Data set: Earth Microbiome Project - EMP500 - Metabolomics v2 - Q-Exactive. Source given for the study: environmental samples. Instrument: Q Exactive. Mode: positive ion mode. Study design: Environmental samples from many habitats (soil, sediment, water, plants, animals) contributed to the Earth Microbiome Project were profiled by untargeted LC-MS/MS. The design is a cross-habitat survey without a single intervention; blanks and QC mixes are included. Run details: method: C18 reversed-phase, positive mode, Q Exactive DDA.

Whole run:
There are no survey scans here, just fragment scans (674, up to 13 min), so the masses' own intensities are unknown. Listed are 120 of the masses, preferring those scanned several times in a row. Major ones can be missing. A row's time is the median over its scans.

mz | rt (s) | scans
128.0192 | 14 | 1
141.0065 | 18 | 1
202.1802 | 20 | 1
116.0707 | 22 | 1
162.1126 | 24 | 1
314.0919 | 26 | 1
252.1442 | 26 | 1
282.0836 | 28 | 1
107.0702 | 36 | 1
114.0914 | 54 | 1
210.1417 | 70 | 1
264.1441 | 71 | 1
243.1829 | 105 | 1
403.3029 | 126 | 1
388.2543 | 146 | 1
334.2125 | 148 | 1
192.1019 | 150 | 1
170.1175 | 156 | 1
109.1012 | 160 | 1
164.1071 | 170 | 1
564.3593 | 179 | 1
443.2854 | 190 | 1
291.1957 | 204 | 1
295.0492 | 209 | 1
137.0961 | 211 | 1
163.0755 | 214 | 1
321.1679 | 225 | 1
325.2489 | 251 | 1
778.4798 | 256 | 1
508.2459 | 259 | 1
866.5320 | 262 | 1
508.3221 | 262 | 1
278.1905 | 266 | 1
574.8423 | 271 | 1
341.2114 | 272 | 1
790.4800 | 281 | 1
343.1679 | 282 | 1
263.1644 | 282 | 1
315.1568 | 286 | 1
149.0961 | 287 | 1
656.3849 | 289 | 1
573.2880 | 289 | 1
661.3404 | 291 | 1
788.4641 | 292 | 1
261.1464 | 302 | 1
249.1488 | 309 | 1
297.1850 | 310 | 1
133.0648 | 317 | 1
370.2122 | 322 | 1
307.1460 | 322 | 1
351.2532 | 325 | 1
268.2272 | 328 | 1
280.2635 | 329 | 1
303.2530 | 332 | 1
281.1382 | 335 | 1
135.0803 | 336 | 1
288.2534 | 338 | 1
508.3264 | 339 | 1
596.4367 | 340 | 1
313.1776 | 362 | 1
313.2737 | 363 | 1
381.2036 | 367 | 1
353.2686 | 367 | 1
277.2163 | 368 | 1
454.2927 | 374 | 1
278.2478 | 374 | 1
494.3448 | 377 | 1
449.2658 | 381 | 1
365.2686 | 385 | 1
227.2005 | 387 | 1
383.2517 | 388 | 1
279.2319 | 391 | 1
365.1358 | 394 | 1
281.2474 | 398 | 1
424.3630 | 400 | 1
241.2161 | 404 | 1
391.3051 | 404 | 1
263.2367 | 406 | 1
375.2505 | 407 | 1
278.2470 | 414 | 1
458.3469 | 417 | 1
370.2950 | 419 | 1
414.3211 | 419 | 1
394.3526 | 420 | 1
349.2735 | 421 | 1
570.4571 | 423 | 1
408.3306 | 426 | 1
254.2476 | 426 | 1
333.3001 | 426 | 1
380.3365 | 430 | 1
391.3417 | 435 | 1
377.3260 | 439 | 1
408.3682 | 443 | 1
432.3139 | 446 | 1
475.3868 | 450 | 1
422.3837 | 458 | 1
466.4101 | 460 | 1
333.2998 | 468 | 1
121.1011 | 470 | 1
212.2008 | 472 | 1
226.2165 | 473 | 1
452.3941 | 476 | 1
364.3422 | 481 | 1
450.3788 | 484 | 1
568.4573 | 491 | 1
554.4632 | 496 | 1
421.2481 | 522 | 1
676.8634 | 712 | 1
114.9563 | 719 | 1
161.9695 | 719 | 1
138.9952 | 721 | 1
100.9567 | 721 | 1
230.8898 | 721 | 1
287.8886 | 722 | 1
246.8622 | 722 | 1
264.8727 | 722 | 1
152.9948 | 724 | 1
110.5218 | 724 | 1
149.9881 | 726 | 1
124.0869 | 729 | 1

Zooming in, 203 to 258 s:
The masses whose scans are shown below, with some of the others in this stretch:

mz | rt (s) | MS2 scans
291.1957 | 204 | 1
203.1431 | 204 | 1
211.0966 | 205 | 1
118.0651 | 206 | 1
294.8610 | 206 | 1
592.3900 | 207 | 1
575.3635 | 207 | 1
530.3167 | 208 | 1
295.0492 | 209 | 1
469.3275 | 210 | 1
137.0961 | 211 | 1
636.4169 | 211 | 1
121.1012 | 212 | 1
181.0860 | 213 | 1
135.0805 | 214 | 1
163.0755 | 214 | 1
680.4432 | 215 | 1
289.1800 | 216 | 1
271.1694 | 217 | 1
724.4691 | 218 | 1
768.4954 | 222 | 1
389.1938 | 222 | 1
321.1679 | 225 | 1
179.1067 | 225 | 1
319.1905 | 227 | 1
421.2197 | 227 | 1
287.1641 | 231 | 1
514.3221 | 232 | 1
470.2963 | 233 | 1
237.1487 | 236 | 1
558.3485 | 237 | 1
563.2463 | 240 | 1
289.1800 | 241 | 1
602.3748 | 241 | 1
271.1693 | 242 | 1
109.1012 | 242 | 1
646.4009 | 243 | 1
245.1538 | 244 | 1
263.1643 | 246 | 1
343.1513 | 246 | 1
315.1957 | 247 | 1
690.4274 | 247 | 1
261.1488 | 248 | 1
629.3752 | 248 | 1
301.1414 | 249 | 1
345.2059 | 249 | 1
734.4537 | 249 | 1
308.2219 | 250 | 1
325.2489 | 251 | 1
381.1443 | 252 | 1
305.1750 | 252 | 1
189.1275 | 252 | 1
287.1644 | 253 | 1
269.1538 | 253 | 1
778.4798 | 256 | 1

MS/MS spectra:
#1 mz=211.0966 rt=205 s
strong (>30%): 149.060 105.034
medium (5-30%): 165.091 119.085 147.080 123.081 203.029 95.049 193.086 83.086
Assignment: Tentatively 2-(2-Hydroxyethoxy)ethyl benzoate, O=C(OCCOCCO)c1ccccc1 (C11H14O4, [M+H]+). (p = 0.51). Class: Benzene and substituted derivatives. A better scan would help confirm this.
Candidates for C11H14O4 [M+H]+, with the chance of each: 2-(2-Hydroxyethoxy)ethyl benzoate, O=C(OCCOCCO)c1ccccc1 (0.51); none of these (0.49)
Assigned peaks: 193.086 = C11H13O3+ (loss of H2O); 165.091 = C10H13O2+ (loss of CH2O2); 149.060 = C9H9O2+ (loss of C2H6O2); 147.080 = C10H11O+ (loss of CH2O2 + H2O); 123.081 = C8H11O+ (loss of C3H4O3); 119.085 = C9H11+ (loss of C2H4O4); 105.034 = C7H5O+ (loss of C4H10O3); 95.049 = C6H7O+ (loss of C5H8O3); 83.086 = C6H11+ (loss of C5H4O4)

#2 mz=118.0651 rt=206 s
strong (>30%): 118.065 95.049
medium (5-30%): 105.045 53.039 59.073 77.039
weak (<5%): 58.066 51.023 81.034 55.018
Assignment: Ion formula probably C8H8N+.

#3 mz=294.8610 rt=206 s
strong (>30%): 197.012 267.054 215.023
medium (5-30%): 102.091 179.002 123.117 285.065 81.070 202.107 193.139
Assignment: Low-mass fragments fit 81.070 C6H9+.

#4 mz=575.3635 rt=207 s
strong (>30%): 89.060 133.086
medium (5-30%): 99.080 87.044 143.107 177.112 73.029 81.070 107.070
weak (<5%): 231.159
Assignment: Ion formula probably C26H55O13+. (p = 0.81). Class: Organooxygen compounds.
Assigned peaks: 177.112 = C8H17O4+; 143.107 = C8H15O2+; 133.086 = C6H13O3+; 107.070 = C4H11O3+; 99.080 = C6H11O+; 89.060 = C4H9O2+; 87.044 = C4H7O2+; 81.070 = C6H9+; 73.029 = C3H5O2+

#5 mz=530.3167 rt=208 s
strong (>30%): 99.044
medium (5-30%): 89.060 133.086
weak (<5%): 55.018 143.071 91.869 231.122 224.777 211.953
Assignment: Tentatively C=CC(=O)OCCOCCOCCOCCOCCOCCOCCOCCOCCOCCO (C23H44O12, [M+NH4]+). (p = 0.64). Class: Carboxylic acids and derivatives.
Candidates for C23H44O12 [M+NH4]+, with the chance of each: C=CC(=O)OCCOCCOCCOCCOCCOCCOCCOCCOCCOCCO (0.64); none of these (0.36)
Assigned peaks: 133.086 = C6H13O3+; 99.044 = C5H7O2+; 89.060 = C4H9O2+; 55.018 = C3H3O+

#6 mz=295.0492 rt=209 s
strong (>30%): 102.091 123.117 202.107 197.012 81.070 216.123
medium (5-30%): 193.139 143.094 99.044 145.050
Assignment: Reads as metal adduct ion. A better scan would help confirm this. (p = 0.82)

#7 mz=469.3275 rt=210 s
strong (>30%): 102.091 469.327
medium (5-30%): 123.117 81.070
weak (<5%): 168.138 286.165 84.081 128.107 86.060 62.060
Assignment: Ion formula probably C25H45N2O6+. (p = 0.52).
Assigned peaks: 469.327 = precursor; 286.165 = C14H24NO5+ (loss of C11H21NO); 168.138 = C10H18NO+; 123.117 = C9H15+; 102.091 = C5H12NO+; 81.070 = C6H9+

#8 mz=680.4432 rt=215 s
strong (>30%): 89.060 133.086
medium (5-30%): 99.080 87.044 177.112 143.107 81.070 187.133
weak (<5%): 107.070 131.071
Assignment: [M+NH4]+ of C30H62O15; a weak lead is OCCOCCOCCOCCOCCOCCOCCCCOCCOCCOCCOCCOCCOCCOCCO or something close to it. (p = 0.52). Class: Organooxygen compounds.
Assigned peaks: 187.133 = C10H19O3+; 177.112 = C8H17O4+; 143.107 = C8H15O2+; 133.086 = C6H13O3+; 107.070 = C4H11O3+; 99.080 = C6H11O+; 89.060 = C4H9O2+; 87.044 = C4H7O2+; 81.070 = C6H9+

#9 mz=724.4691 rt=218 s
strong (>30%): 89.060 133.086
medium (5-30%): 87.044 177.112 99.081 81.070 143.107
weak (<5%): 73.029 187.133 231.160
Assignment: Ion formula probably C32H70NO16+. (p = 0.59).
Candidates for C32H66O16 [M+NH4]+, with the chance of each: OCCOCCOCCOCCOCCOCCOCCOCCCCOCCOCCOCCOCCOCCOCCOCCO (in silico) (0.11); CCOCCOCCOCCOCCOCCOCCOCCOCCOCCOCCOCCOCCOCCOCCOCCO (0.04); none of these (0.85)
Assigned peaks: 187.133 = C10H19O3+; 177.112 = C8H17O4+; 143.107 = C8H15O2+; 133.086 = C6H13O3+; 99.081 = C6H11O+; 89.060 = C4H9O2+; 87.044 = C4H7O2+; 81.070 = C6H9+; 73.029 = C3H5O2+

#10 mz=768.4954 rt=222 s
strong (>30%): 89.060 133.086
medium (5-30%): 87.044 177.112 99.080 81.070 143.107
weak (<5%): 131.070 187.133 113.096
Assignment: C34H74NO17+; most likely C34H70O17 as [M+NH4]+. No structure assigned. (p = 0.92). Class: Organooxygen compounds.
Candidates for C34H70O17 [M+NH4]+, with the chance of each: CCC(CO)(COCCOCCOCCOCCOCCOCCOCCO)COCCOCCOCCOCCOCCOCCOCCO (in silico) (0.07); CCC(COCCOCCOCCOCCO)(COCCOCCOCCOCCOCCO)COCCOCCOCCOCCOCCO (in silico) (0.04); none of these (0.89)
Assigned peaks: 187.133 = C10H19O3+; 177.112 = C8H17O4+; 143.107 = C8H15O2+; 133.086 = C6H13O3+; 131.070 = C6H11O3+; 113.096 = C7H13O+; 99.080 = C6H11O+; 89.060 = C4H9O2+; 87.044 = C4H7O2+; 81.070 = C6H9+

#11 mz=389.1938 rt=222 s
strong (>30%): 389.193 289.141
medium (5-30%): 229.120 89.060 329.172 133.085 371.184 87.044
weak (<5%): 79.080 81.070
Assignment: C20H30NaO6+; most likely C20H30O6 as [M+Na]+. No structure assigned. (p = 0.88).
Assigned peaks: 389.193 = precursor; 329.172 = C18H26NaO4+ (loss of C2H4O2); 289.141 = C15H22NaO4+ (loss of C5H8O2); 229.120 = C13H18NaO2+ (loss of C7H12O4); 133.085 = C6H13O3+; 89.060 = C4H9O2+; 87.044 = C4H7O2+; 81.070 = C6H9+

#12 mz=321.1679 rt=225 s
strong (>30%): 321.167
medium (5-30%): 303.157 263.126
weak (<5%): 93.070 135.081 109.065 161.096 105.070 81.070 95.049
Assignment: Ion formula probably C16H26NaO5+. A better scan would help confirm this. (p = 0.68).
Assigned peaks: 321.167 = precursor; 303.157 = C16H24NaO4+ (loss of H2O); 263.126 = C13H20NaO4+ (loss of C3H6O); 161.096 = C11H13O+; 135.081 = C9H11O+ (loss of C7H15NaO4); 109.065 = C7H9O+; 105.070 = C8H9+; 95.049 = C6H7O+; 93.070 = C7H9+; 81.070 = C6H9+

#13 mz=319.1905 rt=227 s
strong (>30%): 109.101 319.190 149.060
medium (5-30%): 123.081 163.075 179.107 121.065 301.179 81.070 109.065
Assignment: Ion formula C19H27O4+; adduct and structure open. (p = 1.00).
Assigned peaks: 319.190 = precursor; 301.179 = C19H25O3+ (loss of H2O); 179.107 = C11H15O2+ (loss of C8H12O2); 163.075 = C10H11O2+ (loss of C9H16O2); 149.060 = C9H9O2+ (loss of C10H18O2); 123.081 = C8H11O+ (loss of C11H16O3); 121.065 = C8H9O+ (loss of C11H18O3); 109.101 = C8H13+; 109.065 = C7H9O+; 81.070 = C6H9+

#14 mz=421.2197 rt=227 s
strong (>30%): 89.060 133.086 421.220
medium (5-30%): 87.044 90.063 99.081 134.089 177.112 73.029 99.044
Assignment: Ion formula probably C21H34NaO7+. (p = 0.53).
Assigned peaks: 421.220 = precursor; 177.112 = C8H17O4+; 133.086 = C6H13O3+; 99.081 = C6H11O+; 99.044 = C5H7O2+; 89.060 = C4H9O2+; 87.044 = C4H7O2+; 73.029 = C3H5O2+

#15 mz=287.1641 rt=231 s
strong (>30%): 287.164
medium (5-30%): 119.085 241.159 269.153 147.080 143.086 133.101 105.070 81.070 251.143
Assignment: Ion formula C18H23O3+; adduct and structure open. (p = 1.00).
Assigned peaks: 287.164 = precursor; 269.153 = C18H21O2+ (loss of H2O); 251.143 = C18H19O+ (loss of 2 H2O); 241.159 = C17H21O+ (loss of CH2O2); 147.080 = C10H11O+ (loss of C8H12O2); 143.086 = C11H11+ (loss of C7H12O3); 133.101 = C10H13+ (loss of C8H10O3); 119.085 = C9H11+ (loss of C9H12O3); 105.070 = C8H9+ (loss of C10H14O3); 81.070 = C6H9+

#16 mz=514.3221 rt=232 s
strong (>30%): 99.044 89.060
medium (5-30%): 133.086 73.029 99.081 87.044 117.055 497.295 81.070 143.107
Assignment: C23H48NO11+; most likely C23H44O11 as [M+NH4]+. No structure assigned. (p = 0.94).
Assigned peaks: 497.295 = C23H45O11+ (loss of NH3); 143.107 = C8H15O2+; 133.086 = C6H13O3+; 117.055 = C5H9O3+; 99.081 = C6H11O+; 99.044 = C5H7O2+; 89.060 = C4H9O2+; 87.044 = C4H7O2+; 81.070 = C6H9+; 73.029 = C3H5O2+

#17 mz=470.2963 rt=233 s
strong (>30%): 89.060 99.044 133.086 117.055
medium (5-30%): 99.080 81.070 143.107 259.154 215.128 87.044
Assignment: C21H44NO10+; most likely C21H40O10 as [M+NH4]+. No structure assigned. (p = 0.89).
Assigned peaks: 215.128 = C11H19O4+; 143.107 = C8H15O2+; 133.086 = C6H13O3+; 117.055 = C5H9O3+; 99.080 = C6H11O+; 99.044 = C5H7O2+; 89.060 = C4H9O2+; 87.044 = C4H7O2+; 81.070 = C6H9+

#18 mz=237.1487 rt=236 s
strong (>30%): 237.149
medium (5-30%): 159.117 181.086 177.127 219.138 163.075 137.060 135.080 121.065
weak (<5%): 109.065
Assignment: Ion formula C14H21O3+; adduct and structure open. (p = 1.00).
Assigned peaks: 237.149 = precursor; 219.138 = C14H19O2+ (loss of H2O); 181.086 = C10H13O3+ (loss of C4H8); 177.127 = C12H17O+ (loss of C2H4O2); 163.075 = C10H11O2+ (loss of C4H10O); 159.117 = C12H15+ (loss of C2H6O3); 137.060 = C8H9O2+ (loss of C6H12O); 135.080 = C9H11O+ (loss of C5H10O2); 121.065 = C8H9O+ (loss of C6H12O2); 109.065 = C7H9O+ (loss of C7H12O2)

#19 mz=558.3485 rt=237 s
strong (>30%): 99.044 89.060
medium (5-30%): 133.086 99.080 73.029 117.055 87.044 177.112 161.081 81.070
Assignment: C25H52NO12+; most likely C25H48O12 as [M+NH4]+. No structure assigned. (p = 0.96).
Assigned peaks: 177.112 = C8H17O4+; 161.081 = C7H13O4+; 133.086 = C6H13O3+; 117.055 = C5H9O3+; 99.080 = C6H11O+; 99.044 = C5H7O2+; 89.060 = C4H9O2+; 87.044 = C4H7O2+; 81.070 = C6H9+; 73.029 = C3H5O2+

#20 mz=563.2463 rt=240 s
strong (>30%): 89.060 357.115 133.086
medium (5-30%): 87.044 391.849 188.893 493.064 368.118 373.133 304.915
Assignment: Low-mass fragments fit 133.086 C6H13O3+, 89.060 C4H9O2+, 87.044 C4H7O2+.

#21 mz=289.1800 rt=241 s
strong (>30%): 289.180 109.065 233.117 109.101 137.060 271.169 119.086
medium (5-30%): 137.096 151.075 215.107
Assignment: Ion formula C18H25O3+; adduct and structure open. (p = 1.00).
Assigned peaks: 289.180 = precursor; 271.169 = C18H23O2+ (loss of H2O); 233.117 = C14H17O3+ (loss of C4H8); 215.107 = C14H15O2+ (loss of C4H10O); 151.075 = C9H11O2+ (loss of C9H14O); 137.096 = C9H13O+ (loss of C9H12O2); 137.060 = C8H9O2+ (loss of C10H16O); 119.086 = C9H11+ (loss of C9H14O3); 109.101 = C8H13+ (loss of C10H12O3); 109.065 = C7H9O+ (loss of C11H16O2)

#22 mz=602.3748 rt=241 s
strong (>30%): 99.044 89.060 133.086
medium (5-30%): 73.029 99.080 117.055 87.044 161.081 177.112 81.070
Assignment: C27H56NO13+; most likely C27H52O13 as [M+NH4]+. No structure assigned. (p = 0.97).
Assigned peaks: 177.112 = C8H17O4+; 161.081 = C7H13O4+; 133.086 = C6H13O3+; 117.055 = C5H9O3+; 99.080 = C6H11O+; 99.044 = C5H7O2+; 89.060 = C4H9O2+; 87.044 = C4H7O2+; 81.070 = C6H9+; 73.029 = C3H5O2+

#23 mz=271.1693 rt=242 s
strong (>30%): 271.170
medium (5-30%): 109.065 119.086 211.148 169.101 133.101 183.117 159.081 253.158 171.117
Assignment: Ion formula C18H23O2+; adduct and structure open. (p = 0.99).
Assigned peaks: 271.170 = precursor; 253.158 = C18H21O+ (loss of H2O); 211.148 = C16H19+ (loss of C2H4O2); 183.117 = C14H15+ (loss of C4H8O2); 171.117 = C13H15+ (loss of C5H8O2); 169.101 = C13H13+ (loss of C5H10O2); 159.081 = C11H11O+ (loss of C7H12O); 133.101 = C10H13+ (loss of C8H10O2); 119.086 = C9H11+ (loss of C9H12O2); 109.065 = C7H9O+ (loss of C11H14O)

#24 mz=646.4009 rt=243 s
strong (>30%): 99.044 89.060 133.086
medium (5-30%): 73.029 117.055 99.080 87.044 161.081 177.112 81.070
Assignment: C29H60NO14+; most likely C29H56O14 as [M+NH4]+. No structure assigned. (p = 0.97). Class: Carboxylic acids and derivatives.
Candidates for C29H56O14 [M+NH4]+, with the chance of each: C#CCOCCOCCOCCOCCOCCOCCOCCOCCOCCOCCOCCOCCOCCO (0.21); none of these (0.79)
Assigned peaks: 177.112 = C8H17O4+; 161.081 = C7H13O4+; 133.086 = C6H13O3+; 117.055 = C5H9O3+; 99.080 = C6H11O+; 99.044 = C5H7O2+; 89.060 = C4H9O2+; 87.044 = C4H7O2+; 81.070 = C6H9+; 73.029 = C3H5O2+

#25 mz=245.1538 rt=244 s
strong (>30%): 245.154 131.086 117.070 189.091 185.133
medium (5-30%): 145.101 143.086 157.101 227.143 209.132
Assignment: Ion formula C16H21O2+; adduct and structure open. (p = 1.00).
Assigned peaks: 245.154 = precursor; 227.143 = C16H19O+ (loss of H2O); 209.132 = C16H17+ (loss of 2 H2O); 189.091 = C12H13O2+ (loss of C4H8); 185.133 = C14H17+ (loss of C2H4O2); 157.101 = C12H13+ (loss of C4H8O2); 145.101 = C11H13+ (loss of C5H8O2); 143.086 = C11H11+ (loss of C5H10O2); 131.086 = C10H11+ (loss of C6H10O2); 117.070 = C9H9+ (loss of C7H12O2)

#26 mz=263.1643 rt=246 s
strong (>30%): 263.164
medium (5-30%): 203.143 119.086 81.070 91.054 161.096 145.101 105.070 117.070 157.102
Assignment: The ion is best explained as C16H23O3+.
Assigned peaks: 263.164 = precursor; 203.143 = C14H19O+ (loss of C2H4O2); 161.096 = C11H13O+ (loss of C5H10O2); 157.102 = C12H13+ (loss of C4H10O3); 145.101 = C11H13+ (loss of C5H10O3); 119.086 = C9H11+ (loss of C7H12O3); 117.070 = C9H9+ (loss of C7H14O3); 105.070 = C8H9+ (loss of C8H14O3); 91.054 = C7H7+ (loss of C9H16O3); 81.070 = C6H9+ (loss of C10H14O3)

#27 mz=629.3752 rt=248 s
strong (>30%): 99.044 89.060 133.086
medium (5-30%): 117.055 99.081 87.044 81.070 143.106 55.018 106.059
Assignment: Ion formula probably C29H57O14+. (p = 0.67).
Assigned peaks: 143.106 = C8H15O2+; 133.086 = C6H13O3+; 117.055 = C5H9O3+; 99.081 = C6H11O+; 99.044 = C5H7O2+; 89.060 = C4H9O2+; 87.044 = C4H7O2+; 81.070 = C6H9+; 55.018 = C3H3O+

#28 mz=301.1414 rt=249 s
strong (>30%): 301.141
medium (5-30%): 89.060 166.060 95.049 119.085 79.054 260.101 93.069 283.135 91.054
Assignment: Ion formula probably C16H22NaO4+. (p = 0.80).
Assigned peaks: 301.141 = precursor; 119.085 = C9H11+ (loss of C7H11NaO4); 95.049 = C6H7O+; 93.069 = C7H9+; 91.054 = C7H7+; 79.054 = C6H7+

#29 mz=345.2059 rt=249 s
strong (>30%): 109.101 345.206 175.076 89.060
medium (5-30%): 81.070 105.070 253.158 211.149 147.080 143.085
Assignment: Ion formula C21H29O4+; adduct and structure open. (p = 1.00).
Assigned peaks: 345.206 = precursor; 253.158 = C18H21O+ (loss of C3H8O3); 211.149 = C16H19+ (loss of C5H10O4); 175.076 = C11H11O2+ (loss of C10H18O2); 147.080 = C10H11O+ (loss of C11H18O3); 143.085 = C11H11+; 109.101 = C8H13+; 105.070 = C8H9+; 81.070 = C6H9+

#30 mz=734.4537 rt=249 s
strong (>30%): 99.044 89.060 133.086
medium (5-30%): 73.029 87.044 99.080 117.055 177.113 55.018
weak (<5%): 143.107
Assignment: C33H68NO16+; most likely C33H64O16 as [M+NH4]+. No structure assigned. (p = 0.95).
Assigned peaks: 177.113 = C8H17O4+; 143.107 = C8H15O2+; 133.086 = C6H13O3+; 117.055 = C5H9O3+; 99.080 = C6H11O+; 99.044 = C5H7O2+; 89.060 = C4H9O2+; 87.044 = C4H7O2+; 73.029 = C3H5O2+; 55.018 = C3H3O+

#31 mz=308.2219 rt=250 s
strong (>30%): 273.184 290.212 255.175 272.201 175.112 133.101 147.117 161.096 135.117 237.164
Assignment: Ion formula C18H30NO3+; adduct and structure open. (p = 1.00).
Assigned peaks: 290.212 = C18H28NO2+ (loss of H2O); 273.184 = C18H25O2+ (loss of H2O + NH3); 272.201 = C18H26NO+ (loss of 2 H2O); 255.175 = C18H23O+ (loss of 2 H2O + NH3); 237.164 = C18H21+; 175.112 = C12H15O+ (loss of C6H15NO2); 161.096 = C11H13O+ (loss of C7H17NO2); 147.117 = C11H15+ (loss of C7H15NO3); 135.117 = C10H15+ (loss of C8H15NO3); 133.101 = C10H13+ (loss of C8H17NO3)

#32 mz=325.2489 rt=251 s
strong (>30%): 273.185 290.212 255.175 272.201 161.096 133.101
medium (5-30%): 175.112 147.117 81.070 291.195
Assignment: Ion formula C18H33N2O3+; adduct and structure open. A better scan would help confirm this. (p = 0.97).
Assigned peaks: 290.212 = C18H28NO2+ (loss of H2O + NH3); 272.201 = C18H26NO+ (loss of 2 H2O + NH3); 175.112 = C12H15O+; 161.096 = C11H13O+; 147.117 = C11H15+ (loss of C7H18N2O3); 133.101 = C10H13+ (loss of C8H20N2O3); 81.070 = C6H9+

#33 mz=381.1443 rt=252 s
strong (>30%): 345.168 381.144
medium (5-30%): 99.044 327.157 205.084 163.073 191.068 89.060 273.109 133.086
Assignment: Ion formula probably C18H27ClNaO5+. A better scan would help confirm this. (p = 0.86).
Assigned peaks: 381.144 = precursor; 345.168 = C18H26NaO5+ (loss of HCl); 273.109 = C14H18NaO4+ (loss of C4H9ClO); 205.084 = C10H14NaO3+ (loss of C8H13ClO2); 191.068 = C9H12NaO3+ (loss of C9H15ClO2); 163.073 = C8H12NaO2+; 99.044 = C5H7O2+

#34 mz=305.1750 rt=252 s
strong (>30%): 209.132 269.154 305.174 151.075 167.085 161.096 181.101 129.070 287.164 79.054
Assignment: Ion formula C18H25O4+; adduct and structure open. (p = 1.00).
Assigned peaks: 305.174 = precursor; 287.164 = C18H23O3+ (loss of H2O); 269.154 = C18H21O2+ (loss of 2 H2O); 209.132 = C16H17+; 167.085 = C13H11+; 161.096 = C11H13O+ (loss of C7H12O3); 151.075 = C9H11O2+ (loss of C9H14O2); 129.070 = C10H9+ (loss of C8H16O4); 79.054 = C6H7+

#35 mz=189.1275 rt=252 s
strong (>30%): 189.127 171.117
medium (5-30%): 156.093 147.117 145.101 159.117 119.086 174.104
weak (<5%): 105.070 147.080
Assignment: Ion formula C13H17O+; adduct and structure open. (p = 1.00).
Assigned peaks: 189.127 = precursor; 174.104 = C12H14O+•; 171.117 = C13H15+ (loss of H2O); 159.117 = C12H15+ (loss of CH2O); 156.093 = C12H12+•; 147.117 = C11H15+ (loss of C2H2O); 147.080 = C10H11O+ (loss of C3H6); 145.101 = C11H13+ (loss of C2H4O); 119.086 = C9H11+ (loss of C4H6O); 105.070 = C8H9+ (loss of C5H8O)

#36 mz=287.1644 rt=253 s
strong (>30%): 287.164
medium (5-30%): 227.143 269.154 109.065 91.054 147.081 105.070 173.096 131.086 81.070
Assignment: Ion formula C18H23O3+; adduct and structure open. (p = 1.00).
Assigned peaks: 287.164 = precursor; 269.154 = C18H21O2+ (loss of H2O); 227.143 = C16H19O+ (loss of C2H4O2); 173.096 = C12H13O+ (loss of C6H10O2); 147.081 = C10H11O+ (loss of C8H12O2); 131.086 = C10H11+ (loss of C8H12O3); 109.065 = C7H9O+ (loss of C11H14O2); 105.070 = C8H9+ (loss of C10H14O3); 91.054 = C7H7+ (loss of C11H16O3); 81.070 = C6H9+

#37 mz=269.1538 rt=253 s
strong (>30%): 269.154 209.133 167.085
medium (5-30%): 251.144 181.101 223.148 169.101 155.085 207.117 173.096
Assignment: Ion formula C18H21O2+; adduct and structure open. (p = 0.99).
Assigned peaks: 269.154 = precursor; 223.148 = C17H19+ (loss of CH2O2); 209.133 = C16H17+ (loss of C2H4O2); 207.117 = C16H15+ (loss of C2H6O2); 181.101 = C14H13+ (loss of C4H8O2); 173.096 = C12H13O+ (loss of C6H8O); 169.101 = C13H13+ (loss of C5H8O2); 167.085 = C13H11+ (loss of C5H10O2); 155.085 = C12H11+ (loss of C6H10O2)

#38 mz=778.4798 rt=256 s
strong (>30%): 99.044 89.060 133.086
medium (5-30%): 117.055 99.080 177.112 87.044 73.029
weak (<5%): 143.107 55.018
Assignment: C35H72NO17+; most likely C35H68O17 as [M+NH4]+. No structure assigned. (p = 0.99).
Candidates for C35H68O17 [M+NH4]+, with the chance of each: C#CCOCCOCCOCCOCCOCCOCCOCCOCCOCCOCCOCCOCCOCCOCCOCCOCCO (0.16); none of these (0.84)
Assigned peaks: 177.112 = C8H17O4+; 143.107 = C8H15O2+; 133.086 = C6H13O3+; 117.055 = C5H9O3+; 99.080 = C6H11O+; 99.044 = C5H7O2+; 89.060 = C4H9O2+; 87.044 = C4H7O2+; 73.029 = C3H5O2+

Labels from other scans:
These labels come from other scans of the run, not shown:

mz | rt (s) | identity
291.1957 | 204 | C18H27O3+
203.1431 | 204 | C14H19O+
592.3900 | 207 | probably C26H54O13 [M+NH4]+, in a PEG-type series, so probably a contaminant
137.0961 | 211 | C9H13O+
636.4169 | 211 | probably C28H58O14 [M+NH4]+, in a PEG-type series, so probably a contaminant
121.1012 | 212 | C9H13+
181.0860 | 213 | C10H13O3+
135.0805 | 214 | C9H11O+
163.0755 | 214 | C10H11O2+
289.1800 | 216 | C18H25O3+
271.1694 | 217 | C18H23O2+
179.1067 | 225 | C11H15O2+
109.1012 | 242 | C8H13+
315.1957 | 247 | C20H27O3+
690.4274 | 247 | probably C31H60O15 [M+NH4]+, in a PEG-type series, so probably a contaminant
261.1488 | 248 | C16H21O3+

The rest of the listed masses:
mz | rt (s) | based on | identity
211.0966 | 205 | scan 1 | tentatively 2-(2-Hydroxyethoxy)ethyl benzoate, C11H14O4 [M+H]+, usually a lab contaminant
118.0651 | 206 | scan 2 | tentatively C8H8N+
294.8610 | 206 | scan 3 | no label
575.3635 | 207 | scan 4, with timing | probably [M+H]+ of the molecule that gives 592.3900 (C26H54O13), in a PEG-type series, so probably a contaminant
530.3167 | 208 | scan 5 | tentatively C=CC(=O)OCCOCCOCCOCCOCCOCCOCCOCCOCCOCCO, C23H44O12 [M+NH4]+, usually a lab contaminant
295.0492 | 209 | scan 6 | probably a metal adduct ion
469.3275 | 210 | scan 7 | tentatively C25H45N2O6+
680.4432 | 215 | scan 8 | tentatively OCCOCCOCCOCCOCCOCCOCCCCOCCOCCOCCOCCOCCOCCOCCO or an isomer, C30H62O15 [M+NH4]+, usually a lab contaminant
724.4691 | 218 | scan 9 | tentatively C32H70NO16+, in a PEG-type series, so probably a contaminant
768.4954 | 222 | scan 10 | probably C34H70O17 [M+NH4]+, in a PEG-type series, so probably a contaminant
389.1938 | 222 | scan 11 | probably C20H30O6 [M+Na]+
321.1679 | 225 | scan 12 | tentatively C16H26NaO5+
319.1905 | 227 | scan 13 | C19H27O4+
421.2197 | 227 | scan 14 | tentatively C21H34NaO7+
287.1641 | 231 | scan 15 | C18H23O3+
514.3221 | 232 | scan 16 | probably C23H44O11 [M+NH4]+, in a PEG-type series, so probably a contaminant
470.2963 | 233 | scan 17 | probably C21H40O10 [M+NH4]+, in a PEG-type series, so probably a contaminant
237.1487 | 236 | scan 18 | C14H21O3+
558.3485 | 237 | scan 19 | probably C25H48O12 [M+NH4]+, in a PEG-type series, so probably a contaminant
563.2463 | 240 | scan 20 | no label
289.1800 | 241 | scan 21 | C18H25O3+
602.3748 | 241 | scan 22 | probably C27H52O13 [M+NH4]+, in a PEG-type series, so probably a contaminant
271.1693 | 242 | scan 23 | C18H23O2+
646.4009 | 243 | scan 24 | probably C29H56O14 [M+NH4]+, in a PEG-type series, so probably a contaminant
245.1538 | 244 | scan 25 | C16H21O2+
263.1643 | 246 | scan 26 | C16H23O3+
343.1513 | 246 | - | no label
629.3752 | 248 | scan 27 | tentatively C29H57O14+
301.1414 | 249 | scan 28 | tentatively C16H22NaO4+
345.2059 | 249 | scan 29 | C21H29O4+
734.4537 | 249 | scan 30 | probably C33H64O16 [M+NH4]+, in a PEG-type series, so probably a contaminant
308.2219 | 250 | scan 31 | C18H30NO3+
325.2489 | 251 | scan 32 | probably C18H33N2O3+
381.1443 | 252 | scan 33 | tentatively C18H27ClNaO5+
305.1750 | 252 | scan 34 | C18H25O4+
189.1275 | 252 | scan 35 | C13H17O+
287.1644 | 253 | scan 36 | C18H23O3+
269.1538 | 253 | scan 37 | C18H21O2+
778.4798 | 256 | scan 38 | probably C35H68O17 [M+NH4]+, in a PEG-type series, so probably a contaminant

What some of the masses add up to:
- At 207 s, 2 masses probably come from one molecule, C26H54O13, in a PEG-type series, so probably a contaminant: 592.3900 [M+NH4]+ and 575.3635 [M+H]+.